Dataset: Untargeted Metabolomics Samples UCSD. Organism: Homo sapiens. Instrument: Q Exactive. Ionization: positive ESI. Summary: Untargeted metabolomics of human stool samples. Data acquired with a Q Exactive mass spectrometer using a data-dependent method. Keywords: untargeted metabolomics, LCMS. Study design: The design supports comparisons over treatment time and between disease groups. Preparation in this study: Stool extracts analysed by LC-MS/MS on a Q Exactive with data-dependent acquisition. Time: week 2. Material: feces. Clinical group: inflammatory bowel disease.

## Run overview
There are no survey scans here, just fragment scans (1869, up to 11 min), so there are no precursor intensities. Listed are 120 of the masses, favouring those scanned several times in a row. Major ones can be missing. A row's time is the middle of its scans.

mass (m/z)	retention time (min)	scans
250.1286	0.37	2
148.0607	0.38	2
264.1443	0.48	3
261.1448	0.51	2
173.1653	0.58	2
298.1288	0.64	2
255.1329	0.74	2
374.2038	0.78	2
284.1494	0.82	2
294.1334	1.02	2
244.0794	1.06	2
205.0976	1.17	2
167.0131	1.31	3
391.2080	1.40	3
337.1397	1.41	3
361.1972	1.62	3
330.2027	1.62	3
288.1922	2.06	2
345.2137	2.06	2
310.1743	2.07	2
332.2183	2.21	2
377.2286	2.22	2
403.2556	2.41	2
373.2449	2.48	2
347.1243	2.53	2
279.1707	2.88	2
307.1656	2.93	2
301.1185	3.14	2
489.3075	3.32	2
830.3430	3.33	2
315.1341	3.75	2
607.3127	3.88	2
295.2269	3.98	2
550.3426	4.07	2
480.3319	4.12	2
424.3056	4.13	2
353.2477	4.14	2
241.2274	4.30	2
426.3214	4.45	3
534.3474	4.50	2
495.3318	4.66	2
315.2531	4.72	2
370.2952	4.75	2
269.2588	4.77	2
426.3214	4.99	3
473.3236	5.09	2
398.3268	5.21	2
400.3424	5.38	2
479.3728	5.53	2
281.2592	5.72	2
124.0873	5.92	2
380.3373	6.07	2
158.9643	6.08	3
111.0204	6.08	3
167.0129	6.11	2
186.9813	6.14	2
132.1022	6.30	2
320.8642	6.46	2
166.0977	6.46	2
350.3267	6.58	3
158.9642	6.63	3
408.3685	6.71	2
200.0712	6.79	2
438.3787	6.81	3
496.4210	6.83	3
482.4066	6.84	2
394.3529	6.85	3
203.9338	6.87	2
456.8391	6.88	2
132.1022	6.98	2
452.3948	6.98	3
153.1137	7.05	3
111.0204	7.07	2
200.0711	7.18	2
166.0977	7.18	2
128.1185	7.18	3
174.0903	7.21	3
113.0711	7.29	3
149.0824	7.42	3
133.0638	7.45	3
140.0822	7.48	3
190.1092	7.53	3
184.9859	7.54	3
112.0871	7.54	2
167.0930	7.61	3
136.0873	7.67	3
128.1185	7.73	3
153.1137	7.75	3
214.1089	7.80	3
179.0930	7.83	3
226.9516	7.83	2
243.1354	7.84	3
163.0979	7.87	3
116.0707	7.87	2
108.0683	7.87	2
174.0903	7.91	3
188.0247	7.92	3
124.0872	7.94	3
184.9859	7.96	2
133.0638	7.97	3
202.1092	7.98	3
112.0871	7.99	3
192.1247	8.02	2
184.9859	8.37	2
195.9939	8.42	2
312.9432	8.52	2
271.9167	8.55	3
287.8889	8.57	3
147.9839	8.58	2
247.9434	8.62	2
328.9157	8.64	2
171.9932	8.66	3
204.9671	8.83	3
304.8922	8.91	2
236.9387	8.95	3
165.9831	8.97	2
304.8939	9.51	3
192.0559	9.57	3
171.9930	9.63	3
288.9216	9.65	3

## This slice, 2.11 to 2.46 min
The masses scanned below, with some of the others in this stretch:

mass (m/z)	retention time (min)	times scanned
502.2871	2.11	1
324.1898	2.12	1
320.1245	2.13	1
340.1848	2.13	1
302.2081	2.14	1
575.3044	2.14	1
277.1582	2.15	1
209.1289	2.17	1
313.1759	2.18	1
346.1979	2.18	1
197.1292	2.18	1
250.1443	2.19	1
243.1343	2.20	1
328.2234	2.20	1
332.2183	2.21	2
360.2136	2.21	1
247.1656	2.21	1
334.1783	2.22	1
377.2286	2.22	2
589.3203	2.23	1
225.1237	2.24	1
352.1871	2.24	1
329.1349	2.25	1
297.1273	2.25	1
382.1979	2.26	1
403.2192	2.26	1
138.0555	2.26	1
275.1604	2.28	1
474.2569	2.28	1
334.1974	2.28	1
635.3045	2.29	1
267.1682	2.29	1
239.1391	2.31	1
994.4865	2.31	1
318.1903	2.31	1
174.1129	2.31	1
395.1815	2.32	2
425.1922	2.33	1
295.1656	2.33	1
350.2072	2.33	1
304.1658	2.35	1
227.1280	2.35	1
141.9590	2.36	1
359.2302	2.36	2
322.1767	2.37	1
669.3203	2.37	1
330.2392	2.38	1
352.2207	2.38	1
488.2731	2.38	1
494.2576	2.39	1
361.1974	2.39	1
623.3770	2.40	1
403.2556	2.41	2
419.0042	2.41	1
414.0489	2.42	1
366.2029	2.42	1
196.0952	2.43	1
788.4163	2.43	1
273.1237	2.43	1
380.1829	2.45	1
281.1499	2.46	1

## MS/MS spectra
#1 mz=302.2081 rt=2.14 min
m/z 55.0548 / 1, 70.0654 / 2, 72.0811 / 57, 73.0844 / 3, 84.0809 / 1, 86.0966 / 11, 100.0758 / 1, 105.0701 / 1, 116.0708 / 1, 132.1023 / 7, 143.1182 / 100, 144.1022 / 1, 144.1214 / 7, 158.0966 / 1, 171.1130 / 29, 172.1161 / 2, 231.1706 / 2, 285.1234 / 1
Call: C14H28N3O4+; most likely C14H27N3O4 as [M+H]+. No structure assigned. Confidence 1.00.
Structure candidates for C14H27N3O4 [M+H]+, most likely first: Ala-Val-Ile, CCC(C)C(NC(=O)C(NC(=O)C(C)N)C(C)C)C(=O)O (18%); Ala-Val-Leu, CC(C)CC(NC(=O)C(NC(=O)C(C)N)C(C)C)C(=O)O (12%); none of these (70%)
Assigned peaks: m/z 72.0811 C4H10N+; m/z 86.0966 C5H12N+; m/z 132.1023 C6H14NO2+; m/z 143.1182 C7H15N2O+; m/z 171.1130 C8H15N2O2+

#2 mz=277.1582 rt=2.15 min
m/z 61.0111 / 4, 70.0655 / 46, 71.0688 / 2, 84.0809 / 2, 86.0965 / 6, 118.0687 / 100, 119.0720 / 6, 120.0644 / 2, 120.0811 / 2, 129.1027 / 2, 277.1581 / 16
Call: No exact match. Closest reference: Met-Leu, CSCCC(N)C(=O)NC(CC(C)C)C(=O)O ([M+H]+ 263.1424), shifted by +14.0157 (+CH2). Likely C12H24N2O3S, observed as [M+H]+. Most simply one more CH2 (methylated form or homolog), position undetermined.
Assigned peaks: m/z 61.0111 C2H5S+; m/z 70.0655 C4H8N+; m/z 84.0809 C5H10N+; m/z 86.0965 C5H12N+; m/z 118.0687 C5H12NS+; m/z 120.0811 C8H10N+; m/z 277.1581 precursor

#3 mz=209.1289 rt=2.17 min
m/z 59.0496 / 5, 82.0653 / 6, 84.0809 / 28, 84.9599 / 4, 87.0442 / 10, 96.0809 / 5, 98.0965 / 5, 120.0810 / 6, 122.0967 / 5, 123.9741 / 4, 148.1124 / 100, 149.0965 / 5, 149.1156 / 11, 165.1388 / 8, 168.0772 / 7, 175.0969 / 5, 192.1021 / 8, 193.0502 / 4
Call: Ion formula C11H17N2O2+; adduct and structure open. Confidence 0.95.
Assigned peaks: m/z 59.0496 C3H7O+; m/z 82.0653 C5H8N+; m/z 84.0809 C5H10N+; m/z 87.0442 C4H7O2+; m/z 96.0809 C6H10N+; m/z 98.0965 C6H12N+; m/z 120.0810 C8H10N+ loss of C3H7NO2; m/z 122.0967 C8H12N+ loss of C3H5NO2; m/z 148.1124 C10H14N+ loss of CH3NO2; m/z 149.0965 C10H13O+ loss of CH4N2O; m/z 165.1388 C10H17N2+ loss of CO2; m/z 192.1021 C11H14NO2+ loss of NH3

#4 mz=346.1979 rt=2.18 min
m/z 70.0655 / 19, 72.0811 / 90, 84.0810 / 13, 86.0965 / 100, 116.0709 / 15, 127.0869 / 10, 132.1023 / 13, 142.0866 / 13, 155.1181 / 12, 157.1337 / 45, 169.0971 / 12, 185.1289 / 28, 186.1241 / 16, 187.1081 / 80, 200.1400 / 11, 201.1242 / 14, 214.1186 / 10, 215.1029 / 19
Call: C15H28N3O6+; most likely C15H27N3O6 as [M+H]+. No structure assigned. Confidence 0.99. Class: Polypeptides.
Assigned peaks: m/z 70.0655 C4H8N+; m/z 72.0811 C4H10N+; m/z 84.0810 C5H10N+; m/z 86.0965 C5H12N+; m/z 116.0709 C5H10NO2+; m/z 127.0869 C6H11N2O+; m/z 132.1023 C6H14NO2+; m/z 142.0866 C7H12NO2+; m/z 155.1181 C8H15N2O+; m/z 157.1337 C8H17N2O+; m/z 169.0971 C8H13N2O2+; m/z 185.1289 C9H17N2O2+; m/z 186.1241 C8H16N3O2+; m/z 187.1081 C8H15N2O3+; m/z 200.1400 C9H18N3O2+; m/z 201.1242 C9H17N2O3+; m/z 214.1186 C9H16N3O3+; m/z 215.1029 C9H15N2O4+

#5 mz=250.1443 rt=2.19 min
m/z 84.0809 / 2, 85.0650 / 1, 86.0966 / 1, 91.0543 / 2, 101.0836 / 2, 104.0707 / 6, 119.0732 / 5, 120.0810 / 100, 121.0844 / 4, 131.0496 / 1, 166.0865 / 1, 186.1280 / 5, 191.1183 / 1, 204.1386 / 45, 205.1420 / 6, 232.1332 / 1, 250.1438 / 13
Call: Level 3: related to the [M+H]+ ion of a known compound, C=CC(=O)NC(Cc1ccccc1)C(=O)O, with +C2H6 (+30.0470 Da). Ion C14H20NO3+, neutral C14H19NO3. Treat the relationship as a lead only.
Assigned peaks: m/z 85.0650 C5H9O+; m/z 86.0966 C5H12N+; m/z 91.0543 C7H7+; m/z 120.0810 C8H10N+; m/z 131.0496 C9H7O+; m/z 166.0865 C9H12NO2+ loss of C5H8O; m/z 204.1386 C13H18NO+ loss of CH2O2; m/z 232.1332 C14H18NO2+ loss of H2O; m/z 250.1438 precursor

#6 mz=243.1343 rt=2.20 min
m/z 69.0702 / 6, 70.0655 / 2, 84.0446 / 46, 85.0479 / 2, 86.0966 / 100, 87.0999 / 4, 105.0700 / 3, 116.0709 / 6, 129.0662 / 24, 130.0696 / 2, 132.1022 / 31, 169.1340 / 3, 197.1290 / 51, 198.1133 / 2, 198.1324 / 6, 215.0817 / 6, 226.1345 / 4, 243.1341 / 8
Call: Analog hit: Pyroglutamylvaline | CC(C)C(NC(=O)C1CCC(=O)N1)C(=O)O | [M+H]+ | delta +14.0157 | +CH2. That gives C11H18N2O4 ([M+H]+). Probably one more CH2 (methylated form or homolog); the site is not known. Treat the relationship as a lead only.
Assigned peaks: m/z 69.0702 C5H9+; m/z 70.0655 C4H8N+; m/z 84.0446 C4H6NO+; m/z 86.0966 C5H12N+; m/z 116.0709 C5H10NO2+; m/z 129.0662 C5H9N2O2+; m/z 132.1022 C6H14NO2+; m/z 169.1340 C9H17N2O+ loss of C2H2O3; m/z 197.1290 C10H17N2O2+ loss of CH2O2; m/z 243.1341 precursor

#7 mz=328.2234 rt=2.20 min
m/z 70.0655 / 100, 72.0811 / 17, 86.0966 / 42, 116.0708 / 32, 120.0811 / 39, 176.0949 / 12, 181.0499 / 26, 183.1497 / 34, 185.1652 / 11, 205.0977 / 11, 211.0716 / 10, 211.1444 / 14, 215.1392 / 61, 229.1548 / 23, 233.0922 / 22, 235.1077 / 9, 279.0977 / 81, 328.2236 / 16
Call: C16H30N3O4+; most likely C16H29N3O4 as [M+H]+. No structure assigned. Confidence 0.98.
Assigned peaks: m/z 70.0655 C4H8N+; m/z 72.0811 C4H10N+; m/z 86.0966 C5H12N+; m/z 116.0708 C5H10NO2+; m/z 120.0811 C8H10N+; m/z 176.0949 C10H12N2O+•; m/z 183.1497 C10H19N2O+; m/z 185.1652 C10H21N2O+; m/z 211.1444 C11H19N2O2+; m/z 215.1392 C10H19N2O3+; m/z 229.1548 C11H21N2O3+ loss of C5H9NO; m/z 328.2236 precursor

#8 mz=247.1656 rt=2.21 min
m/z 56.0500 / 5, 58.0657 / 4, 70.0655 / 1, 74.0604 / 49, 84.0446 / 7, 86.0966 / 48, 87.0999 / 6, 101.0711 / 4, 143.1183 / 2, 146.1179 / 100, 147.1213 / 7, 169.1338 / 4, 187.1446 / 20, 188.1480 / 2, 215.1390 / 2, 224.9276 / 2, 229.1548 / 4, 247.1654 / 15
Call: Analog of Thr-Ile (CCC(C)C(NC(=O)C(N)C(C)O)C(=O)O); mass difference +14.0157, +CH2. Likely C11H22N2O4, observed as [M+H]+. Probably one more CH2 (methylated form or homolog); the site is not known. Treat the relationship as a lead only.
Assigned peaks: m/z 56.0500 C3H6N+; m/z 58.0657 C3H8N+; m/z 70.0655 C4H8N+; m/z 74.0604 C3H8NO+; m/z 84.0446 C4H6NO+; m/z 86.0966 C5H12N+; m/z 101.0711 C4H9N2O+; m/z 143.1183 C7H15N2O+; m/z 146.1179 C7H16NO2+; m/z 169.1338 C9H17N2O+ loss of C2H6O3; m/z 187.1446 C9H19N2O2+ loss of C2H4O2; m/z 215.1390 C10H19N2O3+ loss of CH4O; m/z 229.1548 C11H21N2O3+ loss of H2O; m/z 247.1654 precursor

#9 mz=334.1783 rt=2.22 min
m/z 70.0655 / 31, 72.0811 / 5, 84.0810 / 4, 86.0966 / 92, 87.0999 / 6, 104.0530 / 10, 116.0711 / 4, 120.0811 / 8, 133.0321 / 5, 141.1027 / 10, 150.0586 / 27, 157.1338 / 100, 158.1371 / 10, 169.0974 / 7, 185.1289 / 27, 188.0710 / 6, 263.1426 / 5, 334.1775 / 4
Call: C14H28N3O4S+; most likely C14H27N3O4S as [M+H]+. No structure assigned. Confidence 0.98.
Assigned peaks: m/z 70.0655 C4H8N+; m/z 72.0811 C4H10N+; m/z 84.0810 C5H10N+; m/z 86.0966 C5H12N+; m/z 104.0530 C4H10NS+; m/z 120.0811 C8H10N+; m/z 133.0321 C5H9O2S+; m/z 141.1027 C7H13N2O+; m/z 150.0586 C5H12NO2S+; m/z 157.1338 C8H17N2O+; m/z 169.0974 C8H13N2O2+; m/z 185.1289 C9H17N2O2+; m/z 263.1426 C11H23N2O3S+ loss of C3H5NO; m/z 334.1775 precursor

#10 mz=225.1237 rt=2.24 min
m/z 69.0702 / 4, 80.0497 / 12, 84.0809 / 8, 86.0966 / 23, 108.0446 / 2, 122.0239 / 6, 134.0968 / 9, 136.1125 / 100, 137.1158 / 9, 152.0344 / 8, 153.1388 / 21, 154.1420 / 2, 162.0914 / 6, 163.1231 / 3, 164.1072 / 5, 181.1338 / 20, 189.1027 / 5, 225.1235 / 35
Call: C11H17N2O3+; most likely C11H16N2O3 as [M+H]+. No structure assigned. Confidence 0.95.
Structure candidates for C11H16N2O3 [M+H]+, most likely first: NCCCCCn1c(C=O)ccc1C(=O)O (in silico) (12%); none of these (88%)
Assigned peaks: m/z 69.0702 C5H9+; m/z 80.0497 C5H6N+; m/z 84.0809 C5H10N+; m/z 86.0966 C5H12N+; m/z 122.0239 C6H4NO2+; m/z 134.0968 C9H12N+ loss of C2H5NO3; m/z 136.1125 C9H14N+ loss of C2H3NO3; m/z 152.0344 C7H6NO3+ loss of C4H11N; m/z 153.1388 C9H17N2+ loss of C2O3; m/z 162.0914 C10H12NO+ loss of CH5NO2; m/z 164.1072 C10H14NO+ loss of CH3NO2; m/z 181.1338 C10H17N2O+ loss of CO2; m/z 189.1027 C11H13N2O+ loss of 2 H2O; m/z 225.1235 precursor

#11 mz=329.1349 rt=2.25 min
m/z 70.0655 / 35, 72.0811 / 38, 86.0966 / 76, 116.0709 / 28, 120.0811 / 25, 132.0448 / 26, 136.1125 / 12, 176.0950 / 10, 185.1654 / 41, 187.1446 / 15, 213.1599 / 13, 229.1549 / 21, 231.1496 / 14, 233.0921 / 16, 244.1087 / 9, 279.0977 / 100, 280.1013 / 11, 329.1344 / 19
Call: C14H21N2O7+; most likely C14H20N2O7 as [M+H]+. No structure assigned. Confidence 0.95. Class: Carboxylic acids and derivatives.
Structure candidates for C14H20N2O7 [M+H]+, most likely first: COC1=C(NC(C(=O)O)C(C)O)C=C(CO)CC1=NCC(=O)O (in silico) (10%); CC=C(NC1=C(OC)C(=NCC(=O)O)CC(O)(CO)C1)C(=O)O (8%); none of these (82%)
Assigned peaks: m/z 70.0655 C4H8N+; m/z 72.0811 C4H10N+; m/z 86.0966 C5H12N+; m/z 116.0709 C5H10NO2+; m/z 120.0811 C8H10N+; m/z 132.0448 C8H6NO+; m/z 136.1125 C9H14N+; m/z 213.1599 C11H21N2O2+; m/z 229.1549 C11H21N2O3+ loss of C3O4; m/z 233.0921 C12H13N2O3+; m/z 279.0977 C13H15N2O5+; m/z 329.1344 precursor

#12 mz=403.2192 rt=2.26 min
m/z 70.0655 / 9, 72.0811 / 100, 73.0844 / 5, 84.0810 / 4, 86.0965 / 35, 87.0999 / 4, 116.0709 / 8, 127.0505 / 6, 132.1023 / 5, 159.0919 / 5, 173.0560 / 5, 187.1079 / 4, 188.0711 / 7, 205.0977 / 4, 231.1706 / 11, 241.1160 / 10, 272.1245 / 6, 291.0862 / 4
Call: C17H31N4O7+; most likely C17H30N4O7 as [M+H]+. No structure assigned. Confidence 0.94.
Assigned peaks: m/z 70.0655 C4H8N+; m/z 72.0811 C4H10N+; m/z 84.0810 C5H10N+; m/z 86.0965 C5H12N+; m/z 116.0709 C5H10NO2+; m/z 127.0505 C5H7N2O2+; m/z 132.1023 C6H14NO2+; m/z 159.0919 C10H11N2+; m/z 173.0560 C6H9N2O4+; m/z 188.0711 C11H10NO2+; m/z 205.0977 C11H13N2O2+; m/z 231.1706 C11H23N2O3+; m/z 272.1245 C11H18N3O5+

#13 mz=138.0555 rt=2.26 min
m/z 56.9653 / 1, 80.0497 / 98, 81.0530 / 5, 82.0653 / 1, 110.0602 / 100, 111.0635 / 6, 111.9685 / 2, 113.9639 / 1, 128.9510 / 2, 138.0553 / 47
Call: Ion formula C7H8NO2+; adduct and structure open. Confidence 0.94.
Assigned peaks: m/z 80.0497 C5H6N+ loss of C2H2O2; m/z 110.0602 C6H8NO+ loss of CO; m/z 138.0553 precursor

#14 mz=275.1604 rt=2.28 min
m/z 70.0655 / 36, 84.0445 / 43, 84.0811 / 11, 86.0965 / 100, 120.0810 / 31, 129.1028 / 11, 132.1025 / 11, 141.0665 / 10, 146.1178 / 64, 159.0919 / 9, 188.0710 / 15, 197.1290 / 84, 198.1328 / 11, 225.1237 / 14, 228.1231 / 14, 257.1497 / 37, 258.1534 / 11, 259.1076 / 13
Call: C12H23N2O5+; most likely C12H22N2O5 as [M+H]+. No structure assigned. Confidence 0.98. Class: Carboxylic acids and derivatives.
Structure candidates for C12H22N2O5 [M+H]+, most likely first: COC(=O)C(CC(C)C)NC(=O)C(N)CCC(=O)O (in silico) (18%); none of these (82%)
Assigned peaks: m/z 70.0655 C4H8N+; m/z 84.0445 C4H6NO+; m/z 84.0811 C5H10N+; m/z 86.0965 C5H12N+; m/z 120.0810 C8H10N+; m/z 129.1028 C6H13N2O+; m/z 132.1025 C6H14NO2+; m/z 141.0665 C6H9N2O2+; m/z 146.1178 C7H16NO2+; m/z 159.0919 C10H11N2+; m/z 197.1290 C10H17N2O2+ loss of C2H6O3; m/z 225.1237 C11H17N2O3+; m/z 228.1231 C11H18NO4+ loss of CH5NO; m/z 257.1497 C12H21N2O4+ loss of H2O

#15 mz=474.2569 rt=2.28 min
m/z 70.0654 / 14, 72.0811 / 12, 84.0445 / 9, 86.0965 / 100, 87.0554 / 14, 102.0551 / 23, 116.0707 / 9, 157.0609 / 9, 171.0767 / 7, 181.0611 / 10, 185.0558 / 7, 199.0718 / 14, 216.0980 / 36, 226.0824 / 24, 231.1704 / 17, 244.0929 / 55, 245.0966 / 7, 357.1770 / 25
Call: C20H36N5O8+; most likely C20H35N5O8 as [M+H]+. No structure assigned. Confidence 0.99. Class: Polypeptides.
Structure candidates for C20H35N5O8 [M+H]+, most likely first: CC(C)CC(NC(=O)C(CCC(=O)O)NC(=O)C(N)CC(N)=O)C(=O)NC(C(=O)O)C(C)C (in silico) (10%); CCC(C)C(NC(=O)C(CCC(=O)O)NC(=O)C(N)CC(N)=O)C(=O)NC(C(=O)O)C(C)C (in silico) (3%); none of these (87%)
Assigned peaks: m/z 70.0654 C4H8N+; m/z 72.0811 C4H10N+; m/z 84.0445 C4H6NO+; m/z 86.0965 C5H12N+; m/z 87.0554 C3H7N2O+; m/z 102.0551 C4H8NO2+; m/z 116.0707 C5H10NO2+; m/z 157.0609 C6H9N2O3+; m/z 171.0767 C7H11N2O3+; m/z 181.0611 C8H9N2O3+; m/z 185.0558 C7H9N2O4+; m/z 199.0718 C8H11N2O4+; m/z 216.0980 C8H14N3O4+; m/z 226.0824 C9H12N3O4+; m/z 231.1704 C11H23N2O3+; m/z 244.0929 C9H14N3O5+; m/z 357.1770 C15H25N4O6+

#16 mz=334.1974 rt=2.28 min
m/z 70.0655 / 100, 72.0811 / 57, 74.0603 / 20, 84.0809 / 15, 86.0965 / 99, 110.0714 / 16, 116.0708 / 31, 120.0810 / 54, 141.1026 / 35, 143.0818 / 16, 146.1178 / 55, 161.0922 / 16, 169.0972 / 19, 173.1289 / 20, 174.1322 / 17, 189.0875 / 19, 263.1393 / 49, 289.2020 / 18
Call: C14H28N3O6+; most likely C14H27N3O6 as [M+H]+. No structure assigned. Confidence 0.92.
Assigned peaks: m/z 70.0655 C4H8N+; m/z 72.0811 C4H10N+; m/z 74.0603 C3H8NO+; m/z 84.0809 C5H10N+; m/z 86.0965 C5H12N+; m/z 110.0714 C5H8N3+; m/z 116.0708 C5H10NO2+; m/z 120.0810 C8H10N+; m/z 141.1026 C7H13N2O+; m/z 143.0818 C6H11N2O2+; m/z 146.1178 C7H16NO2+; m/z 161.0922 C6H13N2O3+; m/z 169.0972 C8H13N2O2+; m/z 173.1289 C8H17N2O2+; m/z 189.0875 C7H13N2O4+; m/z 263.1393 C14H19N2O3+

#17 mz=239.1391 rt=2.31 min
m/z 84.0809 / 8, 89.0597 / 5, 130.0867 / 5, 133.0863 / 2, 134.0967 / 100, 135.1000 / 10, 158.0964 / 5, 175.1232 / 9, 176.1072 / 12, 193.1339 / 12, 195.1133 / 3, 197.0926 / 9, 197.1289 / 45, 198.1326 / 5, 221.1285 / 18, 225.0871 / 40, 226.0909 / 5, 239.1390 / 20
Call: Ion formula C12H19N2O3+; adduct and structure open. Confidence 1.00.
Assigned peaks: m/z 84.0809 C5H10N+; m/z 130.0867 C6H12NO2+; m/z 134.0967 C9H12N+; m/z 158.0964 C11H12N+; m/z 175.1232 C11H15N2+ loss of CH2O2 + H2O; m/z 176.1072 C11H14NO+ loss of CH5NO2; m/z 193.1339 C11H17N2O+ loss of CH2O2; m/z 197.0926 C9H13N2O3+ loss of C3H6; m/z 197.1289 C10H17N2O2+ loss of C2H2O; m/z 221.1285 C12H17N2O2+ loss of H2O; m/z 239.1390 precursor

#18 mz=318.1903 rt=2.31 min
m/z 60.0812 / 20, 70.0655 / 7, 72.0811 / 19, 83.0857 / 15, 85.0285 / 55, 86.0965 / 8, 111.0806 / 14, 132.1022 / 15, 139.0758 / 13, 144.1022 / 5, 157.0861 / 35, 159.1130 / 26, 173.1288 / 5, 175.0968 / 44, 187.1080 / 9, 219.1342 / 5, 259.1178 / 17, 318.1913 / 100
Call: [M+H]+ of CAR 8:1;O2, C15H27NO6 (rule-based lipid annotation).
Assigned peaks: m/z 60.0812 C3H10N+; m/z 70.0655 C4H8N+; m/z 72.0811 C4H10N+; m/z 83.0857 C6H11+; m/z 85.0285 C4H5O2+; m/z 86.0965 C5H12N+; m/z 111.0806 C7H11O+; m/z 132.1022 C6H14NO2+; m/z 139.0758 C8H11O2+; m/z 144.1022 C7H14NO2+; m/z 157.0861 C8H13O3+; m/z 175.0968 C8H15O4+; m/z 259.1178 C12H19O6+ loss of C3H9N; m/z 318.1913 precursor

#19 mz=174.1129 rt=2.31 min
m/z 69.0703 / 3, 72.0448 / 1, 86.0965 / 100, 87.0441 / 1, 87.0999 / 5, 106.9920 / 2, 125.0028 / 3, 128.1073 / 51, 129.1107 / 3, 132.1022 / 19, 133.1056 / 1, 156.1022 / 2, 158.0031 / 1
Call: [M+H]+ of N-acetyl-l-leucine (C8H15NO3); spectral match. CC(=O)NC(CC(C)C)C(=O)O Ambiguous: N-Acetyl-D-allo-isoleucine (CCC(C)C(NC(C)=O)C(=O)O) fits too. Compound class: Carboxylic acids and derivatives.
Assigned peaks: m/z 86.0965 C5H12N+ loss of C3H4O3; m/z 128.1073 C7H14NO+ loss of CH2O2; m/z 132.1022 C6H14NO2+ loss of C2H2O; m/z 156.1022 C8H14NO2+ loss of H2O

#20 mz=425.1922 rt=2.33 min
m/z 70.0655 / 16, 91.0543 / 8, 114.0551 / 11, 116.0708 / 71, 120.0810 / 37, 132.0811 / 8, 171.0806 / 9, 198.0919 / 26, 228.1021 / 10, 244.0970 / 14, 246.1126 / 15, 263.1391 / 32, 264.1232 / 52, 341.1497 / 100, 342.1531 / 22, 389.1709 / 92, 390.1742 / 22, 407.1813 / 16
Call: C20H29N2O8+; most likely C20H28N2O8 as [M+H]+. No structure assigned. Confidence 0.95. Class: Carboxylic acids and derivatives.
Structure candidates for C20H28N2O8 [M+H]+, most likely first: O=C(CNC(Cc1ccccc1)C(=O)N1CCCC1C(=O)O)C(O)C(O)C(O)CO (in silico) (13%); O=C(O)C1CCCN1C(=O)C(Cc1ccccc1)NCC1(O)OC(CO)C(O)C1O (in silico) (4%); none of these (83%)
Assigned peaks: m/z 70.0655 C4H8N+; m/z 91.0543 C7H7+; m/z 114.0551 C5H8NO2+; m/z 116.0708 C5H10NO2+; m/z 120.0810 C8H10N+; m/z 132.0811 C9H10N+; m/z 171.0806 C12H11O+; m/z 198.0919 C13H12NO+; m/z 228.1021 C14H14NO2+; m/z 244.0970 C14H14NO3+; m/z 246.1126 C14H16NO3+; m/z 263.1391 C14H19N2O3+; m/z 264.1232 C14H18NO4+; m/z 341.1497 C19H21N2O4+; m/z 389.1709 C20H25N2O6+ loss of 2 H2O; m/z 407.1813 C20H27N2O7+ loss of H2O

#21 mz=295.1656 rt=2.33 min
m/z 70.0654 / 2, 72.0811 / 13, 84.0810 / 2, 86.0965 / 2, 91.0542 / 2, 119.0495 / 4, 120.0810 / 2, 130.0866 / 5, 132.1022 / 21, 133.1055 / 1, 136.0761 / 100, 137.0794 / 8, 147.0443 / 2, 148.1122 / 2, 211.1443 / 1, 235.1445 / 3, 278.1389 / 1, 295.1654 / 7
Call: C15H23N2O4+; most likely C15H22N2O4 as [M+H]+. No structure assigned. Confidence 1.00.
Assigned peaks: m/z 72.0811 C4H10N+; m/z 119.0495 C8H7O+; m/z 130.0866 C6H12NO2+; m/z 132.1022 C6H14NO2+; m/z 136.0761 C8H10NO+; m/z 295.1654 precursor

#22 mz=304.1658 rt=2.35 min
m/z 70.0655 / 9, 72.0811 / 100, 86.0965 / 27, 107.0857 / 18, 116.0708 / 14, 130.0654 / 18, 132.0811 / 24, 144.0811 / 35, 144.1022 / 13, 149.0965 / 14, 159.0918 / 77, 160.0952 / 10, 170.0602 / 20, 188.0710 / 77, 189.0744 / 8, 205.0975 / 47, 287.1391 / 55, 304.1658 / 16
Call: Tentative: Val-trp (C16H21N3O3, [M+H]+), CC(C)C(N)C(=O)NC(Cc1c[nH]c2ccccc12)C(=O)O, or a close isomer. Compound class: Organic acids and derivatives > Carboxylic acids and derivatives.
Assigned peaks: m/z 70.0655 C4H8N+; m/z 72.0811 C4H10N+; m/z 86.0965 C5H12N+; m/z 116.0708 C5H10NO2+; m/z 130.0654 C9H8N+; m/z 132.0811 C9H10N+; m/z 144.0811 C10H10N+; m/z 144.1022 C7H14NO2+; m/z 159.0918 C10H11N2+; m/z 170.0602 C11H8NO+; m/z 188.0710 C11H10NO2+; m/z 205.0975 C11H13N2O2+ loss of C5H9NO; m/z 287.1391 C16H19N2O3+ loss of NH3; m/z 304.1658 precursor

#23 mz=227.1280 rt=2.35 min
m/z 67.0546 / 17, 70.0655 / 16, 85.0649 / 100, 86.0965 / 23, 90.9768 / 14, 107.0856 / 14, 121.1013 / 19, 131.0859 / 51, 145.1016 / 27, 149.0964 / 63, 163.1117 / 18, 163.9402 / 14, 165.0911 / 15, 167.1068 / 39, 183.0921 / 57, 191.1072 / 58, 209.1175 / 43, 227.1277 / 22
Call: C12H19O4+ fits the precursor's mass; [M+H]+ of C12H18O4. Structure not assigned.
Assigned peaks: m/z 67.0546 C5H7+; m/z 85.0649 C5H9O+; m/z 107.0856 C8H11+; m/z 121.1013 C9H13+; m/z 131.0859 C10H11+; m/z 145.1016 C11H13+; m/z 149.0964 C10H13O+ loss of C2H6O3; m/z 163.1117 C11H15O+ loss of CH2O2 + H2O; m/z 165.0911 C10H13O2+ loss of C2H6O2; m/z 167.1068 C10H15O2+ loss of C2H4O2; m/z 191.1072 C12H15O2+ loss of 2 H2O; m/z 209.1175 C12H17O3+ loss of H2O; m/z 227.1277 precursor

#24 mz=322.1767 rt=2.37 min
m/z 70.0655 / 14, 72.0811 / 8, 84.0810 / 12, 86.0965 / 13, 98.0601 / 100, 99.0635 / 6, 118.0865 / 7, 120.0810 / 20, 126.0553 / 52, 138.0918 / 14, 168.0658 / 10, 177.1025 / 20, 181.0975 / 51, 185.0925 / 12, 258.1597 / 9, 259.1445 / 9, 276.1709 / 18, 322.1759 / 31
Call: Ion formula C16H24N3O4+; adduct and structure open. Confidence 0.99.
Assigned peaks: m/z 70.0655 C4H8N+; m/z 72.0811 C4H10N+; m/z 84.0810 C5H10N+; m/z 86.0965 C5H12N+; m/z 98.0601 C5H8NO+; m/z 118.0865 C5H12NO2+; m/z 120.0810 C8H10N+; m/z 126.0553 C6H8NO2+; m/z 138.0918 C8H12NO+; m/z 168.0658 C8H10NO3+; m/z 177.1025 C10H13N2O+; m/z 181.0975 C9H13N2O2+; m/z 185.0925 C8H13N2O3+; m/z 258.1597 C15H20N3O+ loss of CH2O2 + H2O; m/z 259.1445 C15H19N2O2+ loss of CH5NO2; m/z 276.1709 C15H22N3O2+ loss of CH2O2; m/z 322.1759 precursor

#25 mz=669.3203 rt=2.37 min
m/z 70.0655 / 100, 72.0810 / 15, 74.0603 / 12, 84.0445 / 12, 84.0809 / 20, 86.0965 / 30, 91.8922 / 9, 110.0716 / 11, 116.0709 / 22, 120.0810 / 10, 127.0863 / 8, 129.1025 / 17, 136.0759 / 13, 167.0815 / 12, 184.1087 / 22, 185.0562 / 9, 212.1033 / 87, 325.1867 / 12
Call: C28H45N8O11+; most likely C28H44N8O11 as [M+H]+. No structure assigned. A better scan would help confirm this. Confidence 0.83.
Assigned peaks: m/z 70.0655 C4H8N+; m/z 72.0810 C4H10N+; m/z 74.0603 C3H8NO+; m/z 84.0445 C4H6NO+; m/z 84.0809 C5H10N+; m/z 86.0965 C5H12N+; m/z 110.0716 C5H8N3+; m/z 116.0709 C5H10NO2+; m/z 120.0810 C8H10N+; m/z 127.0863 C6H11N2O+; m/z 129.1025 C6H13N2O+; m/z 136.0759 C8H10NO+; m/z 167.0815 C8H11N2O2+; m/z 184.1087 C8H14N3O2+; m/z 185.0562 C7H9N2O4+; m/z 212.1033 C9H14N3O3+

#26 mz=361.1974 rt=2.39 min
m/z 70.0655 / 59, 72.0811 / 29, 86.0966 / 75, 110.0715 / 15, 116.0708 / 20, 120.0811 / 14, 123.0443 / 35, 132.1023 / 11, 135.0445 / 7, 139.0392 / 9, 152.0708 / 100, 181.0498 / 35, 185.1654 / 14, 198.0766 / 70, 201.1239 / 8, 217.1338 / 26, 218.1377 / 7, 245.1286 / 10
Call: Tentative composition C16H29N2O7+. A better scan would help confirm this. Confidence 0.70.
Assigned peaks: m/z 70.0655 C4H8N+; m/z 72.0811 C4H10N+; m/z 86.0966 C5H12N+; m/z 116.0708 C5H10NO2+; m/z 120.0811 C8H10N+; m/z 123.0443 C7H7O2+; m/z 132.1023 C6H14NO2+; m/z 135.0445 C8H7O2+; m/z 139.0392 C7H7O3+; m/z 152.0708 C8H10NO2+; m/z 181.0498 C9H9O4+; m/z 185.1654 C10H21N2O+; m/z 198.0766 C9H12NO4+; m/z 201.1239 C9H17N2O3+; m/z 217.1338 C13H17N2O+; m/z 245.1286 C14H17N2O2+

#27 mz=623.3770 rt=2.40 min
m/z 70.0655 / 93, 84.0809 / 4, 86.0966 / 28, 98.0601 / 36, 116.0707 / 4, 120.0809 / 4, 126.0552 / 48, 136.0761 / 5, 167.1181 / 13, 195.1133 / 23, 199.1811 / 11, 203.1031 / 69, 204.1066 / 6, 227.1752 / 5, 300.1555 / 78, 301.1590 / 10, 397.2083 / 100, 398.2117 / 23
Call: C30H51N6O8+; most likely C30H50N6O8 as [M+H]+. No structure assigned. Confidence 0.96. Class: Polypeptides.
Assigned peaks: m/z 70.0655 C4H8N+; m/z 86.0966 C5H12N+; m/z 98.0601 C5H8NO+; m/z 116.0707 C5H10NO2+; m/z 120.0809 C8H10N+; m/z 126.0552 C6H8NO2+; m/z 136.0761 C8H10NO+; m/z 167.1181 C9H15N2O+; m/z 195.1133 C10H15N2O2+; m/z 199.1811 C11H23N2O+; m/z 203.1031 C8H15N2O4+; m/z 227.1752 C12H23N2O2+; m/z 300.1555 C13H22N3O5+; m/z 397.2083 C18H29N4O6+

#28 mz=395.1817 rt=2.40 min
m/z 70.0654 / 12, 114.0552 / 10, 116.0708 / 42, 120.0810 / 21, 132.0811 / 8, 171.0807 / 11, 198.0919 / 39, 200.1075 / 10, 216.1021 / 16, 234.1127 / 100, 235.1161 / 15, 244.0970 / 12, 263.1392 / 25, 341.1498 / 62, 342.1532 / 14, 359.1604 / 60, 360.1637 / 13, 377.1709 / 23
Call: C19H27N2O7+; most likely C19H26N2O7 as [M+H]+. No structure assigned. Confidence 0.96. Class: Carboxylic acids and derivatives.
Assigned peaks: m/z 70.0654 C4H8N+; m/z 114.0552 C5H8NO2+; m/z 116.0708 C5H10NO2+; m/z 120.0810 C8H10N+; m/z 132.0811 C9H10N+; m/z 171.0807 C12H11O+; m/z 198.0919 C13H12NO+; m/z 200.1075 C13H14NO+; m/z 216.1021 C13H14NO2+; m/z 234.1127 C13H16NO3+; m/z 244.0970 C14H14NO3+; m/z 263.1392 C14H19N2O3+; m/z 341.1498 C19H21N2O4+ loss of 3 H2O; m/z 359.1604 C19H23N2O5+ loss of 2 H2O; m/z 377.1709 C19H25N2O6+ loss of H2O

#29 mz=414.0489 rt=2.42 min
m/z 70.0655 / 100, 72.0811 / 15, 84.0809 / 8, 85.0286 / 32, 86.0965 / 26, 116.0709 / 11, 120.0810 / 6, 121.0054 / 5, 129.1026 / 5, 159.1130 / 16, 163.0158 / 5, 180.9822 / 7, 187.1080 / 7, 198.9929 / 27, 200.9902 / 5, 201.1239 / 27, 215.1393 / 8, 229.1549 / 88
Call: Ion formula C12H23Cl3NO8+; adduct and structure open. Confidence 0.97. Class: Organooxygen compounds.
Assigned peaks: m/z 85.0286 C4H5O2+; m/z 121.0054 C4H6ClO2+; m/z 163.0158 C6H8ClO3+; m/z 180.9822 C6H7Cl2O2+; m/z 198.9929 C6H9Cl2O3+

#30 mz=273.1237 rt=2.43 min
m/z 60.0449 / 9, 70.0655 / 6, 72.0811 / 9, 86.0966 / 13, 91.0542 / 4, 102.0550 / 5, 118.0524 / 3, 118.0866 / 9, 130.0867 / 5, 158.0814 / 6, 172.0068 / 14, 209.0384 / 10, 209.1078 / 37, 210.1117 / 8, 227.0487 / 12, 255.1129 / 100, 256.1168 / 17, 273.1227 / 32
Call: C15H17N2O3+; most likely C15H16N2O3 as [M+H]+. No structure assigned. Confidence 0.75. Class: Carboxylic acids and derivatives.
Assigned peaks: m/z 60.0449 C2H6NO+; m/z 70.0655 C4H8N+; m/z 72.0811 C4H10N+; m/z 86.0966 C5H12N+; m/z 102.0550 C4H8NO2+; m/z 118.0866 C5H12NO2+; m/z 130.0867 C6H12NO2+; m/z 158.0814 C7H12NO3+; m/z 209.1078 C14H13N2+ loss of CH2O2 + H2O; m/z 255.1129 C15H15N2O2+ loss of H2O; m/z 273.1227 precursor

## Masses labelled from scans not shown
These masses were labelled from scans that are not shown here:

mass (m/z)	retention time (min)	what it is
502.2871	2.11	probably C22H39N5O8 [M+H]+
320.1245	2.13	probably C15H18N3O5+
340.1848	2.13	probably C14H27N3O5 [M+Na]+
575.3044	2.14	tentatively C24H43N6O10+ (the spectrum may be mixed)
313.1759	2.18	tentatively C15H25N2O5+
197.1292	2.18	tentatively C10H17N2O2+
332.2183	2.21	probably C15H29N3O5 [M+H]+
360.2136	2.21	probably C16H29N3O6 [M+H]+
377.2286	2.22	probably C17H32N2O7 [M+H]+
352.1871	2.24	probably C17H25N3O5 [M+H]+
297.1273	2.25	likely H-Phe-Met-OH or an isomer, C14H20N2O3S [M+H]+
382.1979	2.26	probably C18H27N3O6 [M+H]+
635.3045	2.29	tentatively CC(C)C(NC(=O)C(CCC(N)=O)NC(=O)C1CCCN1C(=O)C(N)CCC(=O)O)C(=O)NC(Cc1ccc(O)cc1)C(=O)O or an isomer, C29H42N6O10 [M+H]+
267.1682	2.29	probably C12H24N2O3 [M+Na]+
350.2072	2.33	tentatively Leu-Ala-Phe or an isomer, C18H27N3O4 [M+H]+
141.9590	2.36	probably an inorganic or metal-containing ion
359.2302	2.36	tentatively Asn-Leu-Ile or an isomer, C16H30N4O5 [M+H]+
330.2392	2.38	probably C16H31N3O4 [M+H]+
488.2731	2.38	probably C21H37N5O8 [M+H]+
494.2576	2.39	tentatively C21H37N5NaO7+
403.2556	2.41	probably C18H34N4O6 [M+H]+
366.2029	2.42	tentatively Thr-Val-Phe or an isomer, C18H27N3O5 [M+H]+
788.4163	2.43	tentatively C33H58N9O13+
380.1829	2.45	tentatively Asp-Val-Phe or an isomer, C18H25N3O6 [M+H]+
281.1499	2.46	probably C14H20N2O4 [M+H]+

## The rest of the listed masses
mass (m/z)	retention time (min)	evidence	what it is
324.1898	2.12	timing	probably [M+Na]+ of the molecule that gives 302.2081 (C14H27N3O4)
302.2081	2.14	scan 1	probably C14H27N3O4 [M+H]+
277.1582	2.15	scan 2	probably C12H24N2O3S [M+H]+
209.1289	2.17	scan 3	C11H17N2O2+
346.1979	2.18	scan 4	probably C15H27N3O6 [M+H]+
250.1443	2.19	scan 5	probably C14H19NO3 [M+H]+
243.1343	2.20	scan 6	probably C11H18N2O4 [M+H]+
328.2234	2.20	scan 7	probably C16H29N3O4 [M+H]+
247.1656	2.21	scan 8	probably C11H22N2O4 [M+H]+
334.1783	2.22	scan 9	probably C14H27N3O4S [M+H]+
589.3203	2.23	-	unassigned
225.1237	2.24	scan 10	probably C11H16N2O3 [M+H]+
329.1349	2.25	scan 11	probably C14H20N2O7 [M+H]+
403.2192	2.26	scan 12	probably C17H30N4O7 [M+H]+
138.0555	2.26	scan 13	C7H8NO2+
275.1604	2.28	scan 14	probably C12H22N2O5 [M+H]+
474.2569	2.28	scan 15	probably C20H35N5O8 [M+H]+
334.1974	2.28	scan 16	probably C14H27N3O6 [M+H]+
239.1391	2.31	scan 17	C12H19N2O3+
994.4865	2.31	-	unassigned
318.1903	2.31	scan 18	CAR 8:1;O2, C15H27NO6 [M+H]+
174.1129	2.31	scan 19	putatively N-acetyl-l-leucine or an isomer, C8H15NO3 [M+H]+
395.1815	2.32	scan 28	probably C19H26N2O7 [M+H]+
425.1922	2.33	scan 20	probably C20H28N2O8 [M+H]+
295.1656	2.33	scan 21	probably C15H22N2O4 [M+H]+
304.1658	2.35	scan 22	tentatively Val-trp or an isomer, C16H21N3O3 [M+H]+
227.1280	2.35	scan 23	probably C12H18O4 [M+H]+
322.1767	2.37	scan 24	C16H24N3O4+
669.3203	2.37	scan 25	probably C28H44N8O11 [M+H]+
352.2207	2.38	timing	probably [M+Na]+ of the molecule that gives 330.2392 (C16H31N3O4)
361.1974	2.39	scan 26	tentatively C16H29N2O7+
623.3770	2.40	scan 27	probably C30H50N6O8 [M+H]+
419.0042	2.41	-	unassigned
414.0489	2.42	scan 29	C12H23Cl3NO8+
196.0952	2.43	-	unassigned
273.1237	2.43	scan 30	probably C15H16N2O3 [M+H]+

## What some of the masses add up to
- At 2.14 min, 2 masses probably come from one molecule, C14H27N3O4: 302.2081 [M+H]+ and 324.1898 [M+Na]+.
- At 2.38 min, 2 masses probably come from one molecule, C16H31N3O4: 330.2392 [M+H]+ and 352.2207 [M+Na]+.